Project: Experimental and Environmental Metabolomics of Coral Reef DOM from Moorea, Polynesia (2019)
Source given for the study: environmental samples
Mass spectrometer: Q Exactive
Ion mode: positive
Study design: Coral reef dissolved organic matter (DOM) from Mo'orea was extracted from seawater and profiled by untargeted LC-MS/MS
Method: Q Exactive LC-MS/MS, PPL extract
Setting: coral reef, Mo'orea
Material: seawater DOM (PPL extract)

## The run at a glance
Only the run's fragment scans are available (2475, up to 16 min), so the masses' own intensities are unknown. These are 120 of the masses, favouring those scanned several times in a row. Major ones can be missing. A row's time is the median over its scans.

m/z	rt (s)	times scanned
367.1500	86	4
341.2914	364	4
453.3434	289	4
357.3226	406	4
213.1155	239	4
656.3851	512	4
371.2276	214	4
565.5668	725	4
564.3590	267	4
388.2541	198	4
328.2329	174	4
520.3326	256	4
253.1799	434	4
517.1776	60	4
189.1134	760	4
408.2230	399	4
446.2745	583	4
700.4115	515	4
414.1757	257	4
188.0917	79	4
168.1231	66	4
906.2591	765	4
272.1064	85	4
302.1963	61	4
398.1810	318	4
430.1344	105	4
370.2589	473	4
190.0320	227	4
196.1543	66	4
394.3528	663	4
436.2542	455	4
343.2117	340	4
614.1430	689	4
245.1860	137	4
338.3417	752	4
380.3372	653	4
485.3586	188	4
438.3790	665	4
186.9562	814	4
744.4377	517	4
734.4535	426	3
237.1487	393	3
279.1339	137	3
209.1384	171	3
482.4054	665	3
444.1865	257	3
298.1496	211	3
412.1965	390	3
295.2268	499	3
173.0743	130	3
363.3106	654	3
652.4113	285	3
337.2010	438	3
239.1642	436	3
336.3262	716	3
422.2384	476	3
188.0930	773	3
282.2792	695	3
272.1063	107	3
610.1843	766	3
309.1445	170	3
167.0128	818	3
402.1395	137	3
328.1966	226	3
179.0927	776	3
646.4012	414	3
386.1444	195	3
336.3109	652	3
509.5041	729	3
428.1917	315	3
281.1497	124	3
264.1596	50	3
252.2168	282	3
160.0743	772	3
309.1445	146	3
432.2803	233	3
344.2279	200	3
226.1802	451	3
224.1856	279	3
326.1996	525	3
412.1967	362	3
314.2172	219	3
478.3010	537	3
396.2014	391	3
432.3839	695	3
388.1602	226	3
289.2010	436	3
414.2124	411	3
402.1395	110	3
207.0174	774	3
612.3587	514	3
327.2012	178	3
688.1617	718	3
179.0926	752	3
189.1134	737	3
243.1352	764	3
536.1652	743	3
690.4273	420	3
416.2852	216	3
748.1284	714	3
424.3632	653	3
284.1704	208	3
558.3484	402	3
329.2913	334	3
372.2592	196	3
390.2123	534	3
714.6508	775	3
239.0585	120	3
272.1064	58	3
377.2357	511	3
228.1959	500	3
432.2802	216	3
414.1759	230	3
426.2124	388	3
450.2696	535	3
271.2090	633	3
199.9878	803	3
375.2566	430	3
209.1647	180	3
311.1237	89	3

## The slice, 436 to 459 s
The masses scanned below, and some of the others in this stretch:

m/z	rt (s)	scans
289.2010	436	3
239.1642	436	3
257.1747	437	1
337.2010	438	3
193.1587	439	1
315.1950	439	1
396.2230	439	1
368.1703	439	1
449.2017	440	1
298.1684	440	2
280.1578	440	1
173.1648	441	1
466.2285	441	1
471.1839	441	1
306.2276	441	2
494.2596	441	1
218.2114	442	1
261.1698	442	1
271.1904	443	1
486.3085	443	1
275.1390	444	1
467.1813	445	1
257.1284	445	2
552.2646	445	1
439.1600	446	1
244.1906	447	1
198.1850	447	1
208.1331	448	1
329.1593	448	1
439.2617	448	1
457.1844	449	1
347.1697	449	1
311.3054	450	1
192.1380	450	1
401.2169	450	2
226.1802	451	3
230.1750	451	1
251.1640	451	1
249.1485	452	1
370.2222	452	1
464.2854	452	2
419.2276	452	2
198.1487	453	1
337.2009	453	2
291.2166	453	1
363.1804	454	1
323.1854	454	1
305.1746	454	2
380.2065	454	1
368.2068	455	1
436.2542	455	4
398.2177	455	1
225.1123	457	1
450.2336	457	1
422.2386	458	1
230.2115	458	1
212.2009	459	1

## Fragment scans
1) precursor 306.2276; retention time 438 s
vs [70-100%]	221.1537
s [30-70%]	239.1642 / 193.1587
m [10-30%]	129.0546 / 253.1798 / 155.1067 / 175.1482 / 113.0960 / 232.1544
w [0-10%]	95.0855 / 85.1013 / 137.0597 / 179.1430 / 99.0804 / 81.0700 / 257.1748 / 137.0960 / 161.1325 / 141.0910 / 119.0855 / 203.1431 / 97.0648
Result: Composition C15H32NO5+; not identified further.
Fragment ions:
  257.1748 = C14H25O4+
  253.1798 = C15H25O3+
  239.1642 = C14H23O3+
  232.1544 = C11H22NO4+
  221.1537 = C14H21O2+
  203.1431 = C14H19O+
  193.1587 = C13H21O+
  179.1430 = C12H19O+
  175.1482 = C13H19+
  161.1325 = C12H17+
  155.1067 = C9H15O2+
  141.0910 = C8H13O2+
  137.0960 = C9H13O+
  137.0597 = C8H9O2+
  129.0546 = C6H9O3+
  119.0855 = C9H11+
  113.0960 = C7H13O+
  99.0804 = C6H11O+
  97.0648 = C6H9O+
  95.0855 = C7H11+
  85.1013 = C6H13+
  81.0700 = C6H9+

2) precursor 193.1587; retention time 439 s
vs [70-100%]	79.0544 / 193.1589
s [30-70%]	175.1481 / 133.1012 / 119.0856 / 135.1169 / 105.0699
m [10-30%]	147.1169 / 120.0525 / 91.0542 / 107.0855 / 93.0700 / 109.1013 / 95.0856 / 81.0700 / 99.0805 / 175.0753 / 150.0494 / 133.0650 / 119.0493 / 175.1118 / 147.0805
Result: Composition C13H21O+; not identified further.
Fragment ions:
  193.1589 = C13H21O+ precursor
  175.1481 = C13H19+
  147.1169 = C11H15+
  135.1169 = C10H15+
  133.1012 = C10H13+
  119.0856 = C9H11+
  109.1013 = C8H13+
  107.0855 = C8H11+
  105.0699 = C8H9+
  99.0805 = C6H11O+
  95.0856 = C7H11+
  93.0700 = C7H9+
  91.0542 = C7H7+
  81.0700 = C6H9+
  79.0544 = C6H7+

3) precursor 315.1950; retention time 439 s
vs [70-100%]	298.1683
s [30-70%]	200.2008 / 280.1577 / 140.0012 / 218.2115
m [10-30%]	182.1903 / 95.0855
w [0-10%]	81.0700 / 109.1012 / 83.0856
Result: Best ion formula, uncertain: C12H31N2O5S+. Another ion of the same compound would help confirm this.
Fragment ions:
  298.1683 = C12H28NO5S+
  280.1577 = C12H26NO4S+
  218.2115 = C12H28NO2+
  140.0012 = C2H6NO4S+
  109.1012 = C8H13+
  95.0855 = C7H11+
  83.0856 = C6H11+
  81.0700 = C6H9+

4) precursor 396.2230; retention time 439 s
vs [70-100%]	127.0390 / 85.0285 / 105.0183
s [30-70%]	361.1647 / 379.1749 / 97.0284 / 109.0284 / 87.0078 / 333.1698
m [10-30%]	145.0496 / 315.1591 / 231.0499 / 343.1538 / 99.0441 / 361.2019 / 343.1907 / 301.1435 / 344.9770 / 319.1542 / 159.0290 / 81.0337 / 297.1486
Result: Likely formula C17H30O9 ([M+NH4]+, ion C17H34NO9+).
Fragment ions:
  159.0290 = C6H7O5+
  145.0496 = C6H9O4+
  127.0390 = C6H7O3+
  109.0284 = C6H5O2+
  105.0183 = C3H5O4+
  99.0441 = C5H7O2+
  97.0284 = C5H5O2+
  87.0078 = C3H3O3+
  85.0285 = C4H5O2+
  81.0337 = C5H5O+

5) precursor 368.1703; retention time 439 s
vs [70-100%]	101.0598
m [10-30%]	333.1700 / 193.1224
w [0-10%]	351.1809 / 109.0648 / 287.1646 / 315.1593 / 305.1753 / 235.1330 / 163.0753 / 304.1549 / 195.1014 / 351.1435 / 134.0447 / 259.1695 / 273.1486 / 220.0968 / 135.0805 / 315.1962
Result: Composition C18H26NO7+; not identified further.
Fragment ions:
  304.1549 = C17H22NO4+
  235.1330 = C14H19O3+
  193.1224 = C12H17O2+
  163.0753 = C10H11O2+
  109.0648 = C7H9O+
  101.0598 = C5H9O2+

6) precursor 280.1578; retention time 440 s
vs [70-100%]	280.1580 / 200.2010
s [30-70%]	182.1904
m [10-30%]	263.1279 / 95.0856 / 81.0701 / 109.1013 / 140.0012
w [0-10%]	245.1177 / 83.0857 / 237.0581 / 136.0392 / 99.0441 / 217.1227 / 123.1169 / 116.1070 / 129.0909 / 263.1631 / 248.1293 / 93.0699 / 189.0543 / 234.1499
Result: Best ion formula, uncertain: C12H26NO4S+.
Fragment ions:
  280.1580 = C12H26NO4S+ precursor
  200.2010 = C12H26NO+
  182.1904 = C12H24N+
  140.0012 = C2H6NO4S+
  129.0909 = C7H13O2+
  123.1169 = C9H15+
  116.1070 = C6H14NO+
  109.1013 = C8H13+
  99.0441 = C5H7O2+
  95.0856 = C7H11+
  93.0699 = C7H9+
  83.0857 = C6H11+
  81.0701 = C6H9+

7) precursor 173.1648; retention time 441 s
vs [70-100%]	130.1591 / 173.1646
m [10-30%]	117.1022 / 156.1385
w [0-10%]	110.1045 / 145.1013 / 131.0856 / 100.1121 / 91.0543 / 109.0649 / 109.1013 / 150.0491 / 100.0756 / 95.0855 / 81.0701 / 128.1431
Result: Likely formula C9H20N2O ([M+H]+, ion C9H21N2O+). Class: Organic carbonic acids and derivatives.
Ranked candidates for C9H20N2O [M+H]+:
  1,1-dibutylurea, CCCCN(CCCC)C(N)=O, p=0.46
  not listed, p=0.54
Fragment ions:
  173.1646 = C9H21N2O+ precursor
  156.1385 = C9H18NO+
  130.1591 = C8H20N+
  117.1022 = C5H13N2O+
  109.1013 = C8H13+
  100.1121 = C6H14N+
  100.0756 = C5H10NO+
  91.0543 = C7H7+

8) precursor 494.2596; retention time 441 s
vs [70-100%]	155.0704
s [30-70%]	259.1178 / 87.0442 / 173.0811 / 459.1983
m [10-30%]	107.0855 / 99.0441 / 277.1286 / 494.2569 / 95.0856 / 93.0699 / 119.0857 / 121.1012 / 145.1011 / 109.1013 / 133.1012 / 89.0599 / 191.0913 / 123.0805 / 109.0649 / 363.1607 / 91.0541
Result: Likely formula C22H36O11 ([M+NH4]+, ion C22H40NO11+). Class: Carboxylic acids and derivatives.
Ranked candidates for C22H36O11 [M+NH4]+:
  CCOC(=O)CC(C)OC(=O)CC(C)OC(=O)CC(C)OC(=O)CC(C)OC(=O)CC(C)O (in silico), p=0.13
  not listed, p=0.87
Fragment ions:
  494.2569 = C22H40NO11+ precursor
  277.1286 = C12H21O7+
  259.1178 = C12H19O6+
  191.0913 = C8H15O5+
  173.0811 = C8H13O4+
  155.0704 = C8H11O3+
  145.1011 = C11H13+
  133.1012 = C10H13+
  123.0805 = C8H11O+
  121.1012 = C9H13+
  119.0857 = C9H11+
  109.1013 = C8H13+
  109.0649 = C7H9O+
  107.0855 = C8H11+
  99.0441 = C5H7O2+
  95.0856 = C7H11+
  93.0699 = C7H9+
  91.0541 = C7H7+
  89.0599 = C4H9O2+
  87.0442 = C4H7O2+

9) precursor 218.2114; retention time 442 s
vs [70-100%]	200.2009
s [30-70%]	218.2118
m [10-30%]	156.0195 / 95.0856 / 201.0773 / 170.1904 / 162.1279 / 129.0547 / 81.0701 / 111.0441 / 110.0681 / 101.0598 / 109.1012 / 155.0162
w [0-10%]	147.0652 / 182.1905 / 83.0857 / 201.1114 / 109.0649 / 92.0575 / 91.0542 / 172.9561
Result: Composition C12H28NO2+; not identified further.
Fragment ions:
  218.2118 = C12H28NO2+ precursor
  200.2009 = C12H26NO+
  182.1905 = C12H24N+
  170.1904 = C11H24N+
  109.1012 = C8H13+
  101.0598 = C5H9O2+
  95.0856 = C7H11+
  83.0857 = C6H11+
  81.0701 = C6H9+

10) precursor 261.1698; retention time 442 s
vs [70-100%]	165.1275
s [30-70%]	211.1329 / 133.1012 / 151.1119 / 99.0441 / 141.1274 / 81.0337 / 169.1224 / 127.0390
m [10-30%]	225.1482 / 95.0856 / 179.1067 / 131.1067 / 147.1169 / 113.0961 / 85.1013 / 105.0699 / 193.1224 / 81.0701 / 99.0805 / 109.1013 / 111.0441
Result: Likely formula C13H24O5 ([M+H]+, ion C13H25O5+).
Fragment ions:
  225.1482 = C13H21O3+
  211.1329 = C12H19O3+
  193.1224 = C12H17O2+
  179.1067 = C11H15O2+
  169.1224 = C10H17O2+
  165.1275 = C11H17O+
  151.1119 = C10H15O+
  147.1169 = C11H15+
  141.1274 = C9H17O+
  133.1012 = C10H13+
  131.1067 = C7H15O2+
  127.0390 = C6H7O3+
  113.0961 = C7H13O+
  111.0441 = C6H7O2+
  109.1013 = C8H13+
  105.0699 = C8H9+
  99.0805 = C6H11O+
  99.0441 = C5H7O2+
  95.0856 = C7H11+
  85.1013 = C6H13+
  81.0701 = C6H9+
  81.0337 = C5H5O+

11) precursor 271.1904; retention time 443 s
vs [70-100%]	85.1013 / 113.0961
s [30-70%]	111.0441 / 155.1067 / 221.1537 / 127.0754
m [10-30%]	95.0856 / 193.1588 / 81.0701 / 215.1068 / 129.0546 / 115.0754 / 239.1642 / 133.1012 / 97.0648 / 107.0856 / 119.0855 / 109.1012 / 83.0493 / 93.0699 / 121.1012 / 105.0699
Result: Likely formula C15H26O4 ([M+H]+, ion C15H27O4+).
Fragment ions:
  239.1642 = C14H23O3+
  221.1537 = C14H21O2+
  193.1588 = C13H21O+
  155.1067 = C9H15O2+
  133.1012 = C10H13+
  129.0546 = C6H9O3+
  127.0754 = C7H11O2+
  121.1012 = C9H13+
  119.0855 = C9H11+
  115.0754 = C6H11O2+
  113.0961 = C7H13O+
  111.0441 = C6H7O2+
  109.1012 = C8H13+
  107.0856 = C8H11+
  105.0699 = C8H9+
  97.0648 = C6H9O+
  95.0856 = C7H11+
  93.0699 = C7H9+
  85.1013 = C6H13+
  83.0493 = C5H7O+
  81.0701 = C6H9+

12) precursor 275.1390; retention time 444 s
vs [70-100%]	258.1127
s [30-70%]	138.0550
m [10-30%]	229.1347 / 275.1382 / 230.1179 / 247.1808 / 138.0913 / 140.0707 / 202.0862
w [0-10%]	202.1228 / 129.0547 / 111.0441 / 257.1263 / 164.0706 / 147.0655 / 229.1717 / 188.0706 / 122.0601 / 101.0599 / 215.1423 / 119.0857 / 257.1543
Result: Likely formula C15H18N2O3 ([M+H]+, ion C15H19N2O3+).
Fragment ions:
  275.1382 = C15H19N2O3+ precursor
  258.1127 = C15H16NO3+
  230.1179 = C14H16NO2+
  202.1228 = C13H16NO+
  202.0862 = C12H12NO2+
  188.0706 = C11H10NO2+
  164.0706 = C9H10NO2+
  140.0707 = C7H10NO2+
  138.0913 = C8H12NO+
  138.0550 = C7H8NO2+
  129.0547 = C6H9O3+
  122.0601 = C7H8NO+
  111.0441 = C6H7O2+

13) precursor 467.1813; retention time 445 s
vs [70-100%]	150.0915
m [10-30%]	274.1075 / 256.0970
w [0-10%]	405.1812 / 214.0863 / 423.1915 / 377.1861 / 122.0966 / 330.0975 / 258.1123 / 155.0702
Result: Best ion formula, uncertain: C25H27N2O7+.
Fragment ions:
  423.1915 = C24H27N2O5+
  405.1812 = C24H25N2O4+
  377.1861 = C23H25N2O3+
  274.1075 = C15H16NO4+
  256.0970 = C15H14NO3+
  214.0863 = C13H12NO2+
  150.0915 = C9H12NO+

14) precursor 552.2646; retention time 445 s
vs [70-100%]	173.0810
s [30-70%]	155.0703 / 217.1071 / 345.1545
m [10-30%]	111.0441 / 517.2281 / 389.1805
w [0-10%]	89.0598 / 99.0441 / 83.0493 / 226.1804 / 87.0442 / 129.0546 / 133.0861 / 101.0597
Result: Likely formula C24H38O13 ([M+NH4]+, ion C24H42NO13+). Class: Carboxylic acids and derivatives.
Ranked candidates for C24H38O13 [M+NH4]+:
  O=C(O)CCCCC(=O)OCCOC(=O)CCCCC(=O)OCCOC(=O)CCCCC(=O)OCCO (in silico), p=0.08
  O=C(O)CCCCC(=O)OCCOCCOC(=O)CCCCC(=O)OCCOC(=O)CCCCC(=O)O (in silico), p=0.03
  not listed, p=0.89
Fragment ions:
  517.2281 = C24H37O12+
  389.1805 = C18H29O9+
  345.1545 = C16H25O8+
  226.1804 = C13H24NO2+
  217.1071 = C10H17O5+
  173.0810 = C8H13O4+
  155.0703 = C8H11O3+
  111.0441 = C6H7O2+
  99.0441 = C5H7O2+
  89.0598 = C4H9O2+
  87.0442 = C4H7O2+
  83.0493 = C5H7O+

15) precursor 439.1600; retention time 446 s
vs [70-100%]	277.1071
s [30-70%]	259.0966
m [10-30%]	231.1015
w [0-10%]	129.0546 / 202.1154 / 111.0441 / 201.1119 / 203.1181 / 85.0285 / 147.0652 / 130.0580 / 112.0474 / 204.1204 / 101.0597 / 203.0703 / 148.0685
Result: Likely formula C21H26O10 ([M+H]+, ion C21H27O10+).
Fragment ions:
  277.1071 = C15H17O5+
  259.0966 = C15H15O4+
  231.1015 = C14H15O3+
  201.1119 = C10H17O4+
  147.0652 = C6H11O4+
  129.0546 = C6H9O3+
  111.0441 = C6H7O2+
  85.0285 = C4H5O2+

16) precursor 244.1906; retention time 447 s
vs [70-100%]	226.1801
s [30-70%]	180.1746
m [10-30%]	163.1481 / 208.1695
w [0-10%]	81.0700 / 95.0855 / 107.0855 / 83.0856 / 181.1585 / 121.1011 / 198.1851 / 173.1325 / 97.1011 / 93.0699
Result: Likely formula C13H25NO3 ([M+H]+, ion C13H26NO3+). Class: Fatty Acyls.
Ranked candidates for C13H25NO3 [M+H]+:
  13-amino-13-oxotridecanoic acid, NC(=O)CCCCCCCCCCCC(=O)O (in silico), p=0.21
  not listed, p=0.79
Fragment ions:
  226.1801 = C13H24NO2+
  208.1695 = C13H22NO+
  198.1851 = C12H24NO+
  181.1585 = C12H21O+
  180.1746 = C12H22N+
  173.1325 = C13H17+
  163.1481 = C12H19+
  121.1011 = C9H13+
  107.0855 = C8H11+
  97.1011 = C7H13+
  95.0855 = C7H11+
  83.0856 = C6H11+
  81.0700 = C6H9+

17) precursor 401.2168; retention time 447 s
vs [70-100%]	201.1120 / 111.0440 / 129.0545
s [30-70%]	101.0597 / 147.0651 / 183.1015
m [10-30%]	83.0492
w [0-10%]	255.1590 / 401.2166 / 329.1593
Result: Composition C20H33O8+; not identified further. Class: Carboxylic acids and derivatives.
Fragment ions:
  401.2166 = C20H33O8+ precursor
  255.1590 = C14H23O4+
  201.1120 = C10H17O4+
  183.1015 = C10H15O3+
  147.0651 = C6H11O4+
  129.0545 = C6H9O3+
  111.0440 = C6H7O2+
  101.0597 = C5H9O2+
  83.0492 = C5H7O+

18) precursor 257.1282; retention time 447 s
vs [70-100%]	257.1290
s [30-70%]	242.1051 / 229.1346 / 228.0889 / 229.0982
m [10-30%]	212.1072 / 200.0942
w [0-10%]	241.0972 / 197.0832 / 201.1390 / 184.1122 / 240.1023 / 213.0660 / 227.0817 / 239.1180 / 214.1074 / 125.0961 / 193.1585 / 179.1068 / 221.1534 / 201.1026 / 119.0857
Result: Composition C15H17N2O2+; not identified further.
Fragment ions:
  257.1290 = C15H17N2O2+ precursor
  242.1051 = C14H14N2O2+•
  241.0972 = C14H13N2O2+
  240.1023 = C15H14NO2+
  239.1180 = C15H15N2O+
  229.1346 = C14H17N2O+
  229.0982 = C13H13N2O2+
  228.0889 = C13H12N2O2+•
  227.0817 = C13H11N2O2+
  213.0660 = C12H9N2O2+
  212.1072 = C14H14NO+
  201.1390 = C13H17N2+
  201.1026 = C12H13N2O+
  200.0942 = C12H12N2O+•
  197.0832 = C13H11NO+•
  184.1122 = C13H14N+
  179.1068 = C11H15O2+
  125.0961 = C8H13O+
  119.0857 = C9H11+

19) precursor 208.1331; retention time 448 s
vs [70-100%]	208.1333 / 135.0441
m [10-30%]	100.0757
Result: Composition C12H18NO2+; not identified further. Class: Benzene and substituted derivatives.
Fragment ions:
  208.1333 = C12H18NO2+ precursor
  135.0441 = C8H7O2+
  100.0757 = C5H10NO+

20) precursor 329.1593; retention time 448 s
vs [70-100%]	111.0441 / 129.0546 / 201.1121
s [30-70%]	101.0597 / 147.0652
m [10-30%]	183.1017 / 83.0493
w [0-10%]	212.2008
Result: Composition C16H25O7+; not identified further.
Fragment ions:
  201.1121 = C10H17O4+
  183.1017 = C10H15O3+
  147.0652 = C6H11O4+
  129.0546 = C6H9O3+
  111.0441 = C6H7O2+
  101.0597 = C5H9O2+
  83.0493 = C5H7O+

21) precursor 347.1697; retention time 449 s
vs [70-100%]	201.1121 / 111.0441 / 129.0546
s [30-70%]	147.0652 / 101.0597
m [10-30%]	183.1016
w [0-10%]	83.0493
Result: Likely formula C16H26O8 ([M+H]+, ion C16H27O8+).
Ranked candidates for C16H26O8 [M+H]+:
  6-[4-(5-carboxypentanoyloxy)butoxy]-6-oxohexanoic acid, O=C(O)CCCCC(=O)OCCCCOC(=O)CCCCC(=O)O, p=0.42
  6-[3-(5-carboxypentanoyloxy)butoxy]-6-oxohexanoic acid, CC(CCOC(=O)CCCCC(=O)O)OC(=O)CCCCC(=O)O, p=0.15
  CC(COC(=O)CCCCC(=O)O)COC(=O)CCCCC(=O)O, p=0.05
  not listed, p=0.38
Fragment ions:
  201.1121 = C10H17O4+
  183.1016 = C10H15O3+
  147.0652 = C6H11O4+
  129.0546 = C6H9O3+
  111.0441 = C6H7O2+
  101.0597 = C5H9O2+
  83.0493 = C5H7O+

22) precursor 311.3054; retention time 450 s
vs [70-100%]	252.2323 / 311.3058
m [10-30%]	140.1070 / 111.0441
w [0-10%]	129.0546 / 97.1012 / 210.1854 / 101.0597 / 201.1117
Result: Composition C19H39N2O+; not identified further.
Fragment ions:
  311.3058 = C19H39N2O+ precursor
  252.2323 = C16H30NO+
  210.1854 = C13H24NO+
  140.1070 = C8H14NO+
  97.1012 = C7H13+

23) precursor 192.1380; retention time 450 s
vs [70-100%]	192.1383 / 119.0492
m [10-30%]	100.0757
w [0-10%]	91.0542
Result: DEET, CCN(CC)C(=O)c1cccc(C)c1; C12H17NO, [M+H]+. No standard was run. Class: Benzene and substituted derivatives.
Ranked candidates for C12H17NO [M+H]+:
  DEET, CCN(CC)C(=O)c1cccc(C)c1, p=0.94
  not listed, p=0.06
Fragment ions:
  192.1383 = C12H18NO+ precursor
  119.0492 = C8H7O+ (piece *C(=O)c1cccc(C)c1)
  100.0757 = C5H10NO+ (piece *C(=O)N(CC)CC)

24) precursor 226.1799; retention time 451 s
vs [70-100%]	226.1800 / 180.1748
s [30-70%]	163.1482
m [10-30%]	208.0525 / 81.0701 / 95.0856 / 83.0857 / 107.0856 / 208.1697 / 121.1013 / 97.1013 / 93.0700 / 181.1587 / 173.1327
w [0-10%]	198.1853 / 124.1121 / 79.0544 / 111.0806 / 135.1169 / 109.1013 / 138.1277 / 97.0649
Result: Elutes with scan 16, and together they fit one molecule, C13H25NO3, as [M+H]+ there and [M+H-H2O]+ here. So this ion is probably C13H24NO2+.
Ranked candidates:
  13-amino-13-oxotridecanoic acid, NC(=O)CCCCCCCCCCCC(=O)O as [M+H-H2O]+ (in silico), p=0.09
  azacyclotetradecane-2,14-dione, O=C1CCCCCCCCCCCC(=O)N1 as [M+H]+, p=0.03
  12-(methylamino)-12-oxododecanoic acid, CNC(=O)CCCCCCCCCCC(=O)O as [M+H-H2O]+, p=0.03
  not listed, p=0.85
Fragment ions:
  226.1800 = C13H24NO2+ precursor
  208.1697 = C13H22NO+
  198.1853 = C12H24NO+
  181.1587 = C12H21O+
  180.1748 = C12H22N+
  173.1327 = C13H17+
  163.1482 = C12H19+
  138.1277 = C9H16N+
  135.1169 = C10H15+
  124.1121 = C8H14N+
  121.1013 = C9H13+
  111.0806 = C7H11O+
  109.1013 = C8H13+
  107.0856 = C8H11+
  97.1013 = C7H13+
  97.0649 = C6H9O+
  95.0856 = C7H11+
  93.0700 = C7H9+
  83.0857 = C6H11+
  81.0701 = C6H9+
  79.0544 = C6H7+

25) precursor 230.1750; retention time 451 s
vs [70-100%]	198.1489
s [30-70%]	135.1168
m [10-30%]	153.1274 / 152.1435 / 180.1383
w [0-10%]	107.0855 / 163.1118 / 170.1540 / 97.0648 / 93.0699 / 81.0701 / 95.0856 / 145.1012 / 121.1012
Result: Likely formula C12H23NO3 ([M+H]+, ion C12H24NO3+). Class: Fatty Acyls.
Fragment ions:
  198.1489 = C11H20NO2+
  180.1383 = C11H18NO+
  170.1540 = C10H20NO+
  163.1118 = C11H15O+
  153.1274 = C10H17O+
  152.1435 = C10H18N+
  135.1168 = C10H15+
  107.0855 = C8H11+
  97.0648 = C6H9O+
  95.0856 = C7H11+
  93.0699 = C7H9+
  81.0701 = C6H9+

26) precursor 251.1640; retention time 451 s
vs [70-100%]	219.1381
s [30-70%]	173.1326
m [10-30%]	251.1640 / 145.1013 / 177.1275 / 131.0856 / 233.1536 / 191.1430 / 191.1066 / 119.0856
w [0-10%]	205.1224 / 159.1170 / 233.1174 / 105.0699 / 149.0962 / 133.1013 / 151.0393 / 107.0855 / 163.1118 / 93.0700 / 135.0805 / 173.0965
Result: Likely formula C15H22O3 ([M+H]+, ion C15H23O3+).
Fragment ions:
  251.1640 = C15H23O3+ precursor
  233.1536 = C15H21O2+
  219.1381 = C14H19O2+
  205.1224 = C13H17O2+
  191.1430 = C13H19O+
  191.1066 = C12H15O2+
  177.1275 = C12H17O+
  173.1326 = C13H17+
  173.0965 = C12H13O+
  163.1118 = C11H15O+
  159.1170 = C12H15+
  151.0393 = C8H7O3+
  149.0962 = C10H13O+
  145.1013 = C11H13+
  135.0805 = C9H11O+
  133.1013 = C10H13+
  131.0856 = C10H11+
  119.0856 = C9H11+
  107.0855 = C8H11+
  105.0699 = C8H9+
  93.0700 = C7H9+

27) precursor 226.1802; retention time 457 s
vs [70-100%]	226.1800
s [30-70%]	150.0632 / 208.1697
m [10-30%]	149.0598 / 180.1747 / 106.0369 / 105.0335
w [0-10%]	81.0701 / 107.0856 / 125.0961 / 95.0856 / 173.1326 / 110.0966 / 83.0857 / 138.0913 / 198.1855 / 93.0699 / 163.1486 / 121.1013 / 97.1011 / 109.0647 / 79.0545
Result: Comes out with scan 16, and together they fit one molecule, C13H25NO3, as [M+H]+ there and [M+H-H2O]+ here. That would make the ion C13H24NO2+.

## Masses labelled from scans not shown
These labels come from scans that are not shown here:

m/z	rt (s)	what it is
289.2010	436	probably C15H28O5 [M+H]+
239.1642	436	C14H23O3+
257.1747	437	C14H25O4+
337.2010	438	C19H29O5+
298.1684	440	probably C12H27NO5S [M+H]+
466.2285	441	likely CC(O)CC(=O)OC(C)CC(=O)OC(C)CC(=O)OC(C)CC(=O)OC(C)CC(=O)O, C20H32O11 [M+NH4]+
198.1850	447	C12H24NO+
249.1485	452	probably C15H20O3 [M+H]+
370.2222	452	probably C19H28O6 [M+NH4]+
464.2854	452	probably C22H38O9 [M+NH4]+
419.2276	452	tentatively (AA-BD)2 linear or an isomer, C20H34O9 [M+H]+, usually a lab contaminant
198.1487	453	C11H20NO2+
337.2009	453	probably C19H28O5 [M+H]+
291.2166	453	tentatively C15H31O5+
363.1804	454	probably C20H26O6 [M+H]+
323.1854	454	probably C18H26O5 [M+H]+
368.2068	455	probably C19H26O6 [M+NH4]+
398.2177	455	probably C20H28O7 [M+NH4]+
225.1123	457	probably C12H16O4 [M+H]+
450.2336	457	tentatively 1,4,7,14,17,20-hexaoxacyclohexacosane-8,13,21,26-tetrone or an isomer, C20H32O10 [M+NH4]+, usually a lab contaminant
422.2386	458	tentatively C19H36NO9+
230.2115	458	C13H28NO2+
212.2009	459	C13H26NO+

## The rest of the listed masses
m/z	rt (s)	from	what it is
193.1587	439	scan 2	C13H21O+
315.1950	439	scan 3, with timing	probably [M+NH4]+ of the molecule that gives 298.1684 (C12H27NO5S)
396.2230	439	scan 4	probably C17H30O9 [M+NH4]+
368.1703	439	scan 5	C18H26NO7+
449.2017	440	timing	probably [M+H]+ of the molecule that gives 466.2285 (C20H32O11)
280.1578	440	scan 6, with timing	probably [M+H-H2O]+ of the molecule that gives 298.1684 (C12H27NO5S)
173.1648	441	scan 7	probably C9H20N2O [M+H]+
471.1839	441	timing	probably [M+Na]+ of the molecule that gives 466.2285 (C20H32O11)
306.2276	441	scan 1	C15H32NO5+
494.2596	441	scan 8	probably C22H36O11 [M+NH4]+
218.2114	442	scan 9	C12H28NO2+
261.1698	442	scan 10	probably C13H24O5 [M+H]+
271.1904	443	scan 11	probably C15H26O4 [M+H]+
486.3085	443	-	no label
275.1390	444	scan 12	probably C15H18N2O3 [M+H]+
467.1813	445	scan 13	tentatively C25H27N2O7+
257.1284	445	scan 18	C15H17N2O2+
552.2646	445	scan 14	probably C24H38O13 [M+NH4]+
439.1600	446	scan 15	probably C21H26O10 [M+H]+
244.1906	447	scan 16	probably C13H25NO3 [M+H]+
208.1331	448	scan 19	C12H18NO2+
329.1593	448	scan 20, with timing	probably [M+H-H2O]+ of the molecule that gives 347.1697 (C16H26O8)
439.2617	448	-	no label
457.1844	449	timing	probably [M+K]+ of the molecule that gives 419.2276 (tentatively (AA-BD)2 linear or an isomer), usually a lab contaminant
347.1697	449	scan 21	probably C16H26O8 [M+H]+
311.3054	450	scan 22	C19H39N2O+
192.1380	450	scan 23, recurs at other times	DEET, C12H17NO [M+H]+ (perhaps background, or a peak's tail)
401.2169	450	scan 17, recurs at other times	C20H33O8+ (perhaps background, or a peak's tail)
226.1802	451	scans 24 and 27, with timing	probably [M+H-H2O]+ of the molecule that gives 244.1906 (C13H25NO3)
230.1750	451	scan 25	probably C12H23NO3 [M+H]+
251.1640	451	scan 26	probably C15H22O3 [M+H]+
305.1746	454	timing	probably [M+H-H2O]+ of the molecule that gives 323.1854 (C18H26O5)
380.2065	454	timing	probably [M+NH4]+ of the molecule that gives 363.1804 (C20H26O6)
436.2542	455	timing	probably [M+NH4]+ of the molecule that gives 419.2276 (tentatively (AA-BD)2 linear or an isomer), usually a lab contaminant

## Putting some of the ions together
- At 440 s, 3 masses probably come from one molecule, C12H27NO5S: 298.1684 [M+H]+, 315.1950 [M+NH4]+ and 280.1578 [M+H-H2O]+.
- At 441 s, 3 masses probably come from one molecule, likely CC(O)CC(=O)OC(C)CC(=O)OC(C)CC(=O)OC(C)CC(=O)OC(C)CC(=O)O (C20H32O11): 466.2285 [M+NH4]+, 449.2017 [M+H]+ and 471.1839 [M+Na]+.
- At 447 s, 2 masses probably come from one molecule, C13H25NO3: 244.1906 [M+H]+ and 226.1802 [M+H-H2O]+.
- At 449 s, 2 masses probably come from one molecule, C16H26O8: 347.1697 [M+H]+ and 329.1593 [M+H-H2O]+.
- At 452 s, 3 masses probably come from one molecule, tentatively (AA-BD)2 linear or an isomer (C20H34O9), usually a lab contaminant: 419.2276 [M+H]+, 436.2542 [M+NH4]+ and 457.1844 [M+K]+.
- At 454 s, 2 masses probably come from one molecule, C20H26O6: 363.1804 [M+H]+ and 380.2065 [M+NH4]+.
- At 454 s, 2 masses probably come from one molecule, C18H26O5: 323.1854 [M+H]+ and 305.1746 [M+H-H2O]+.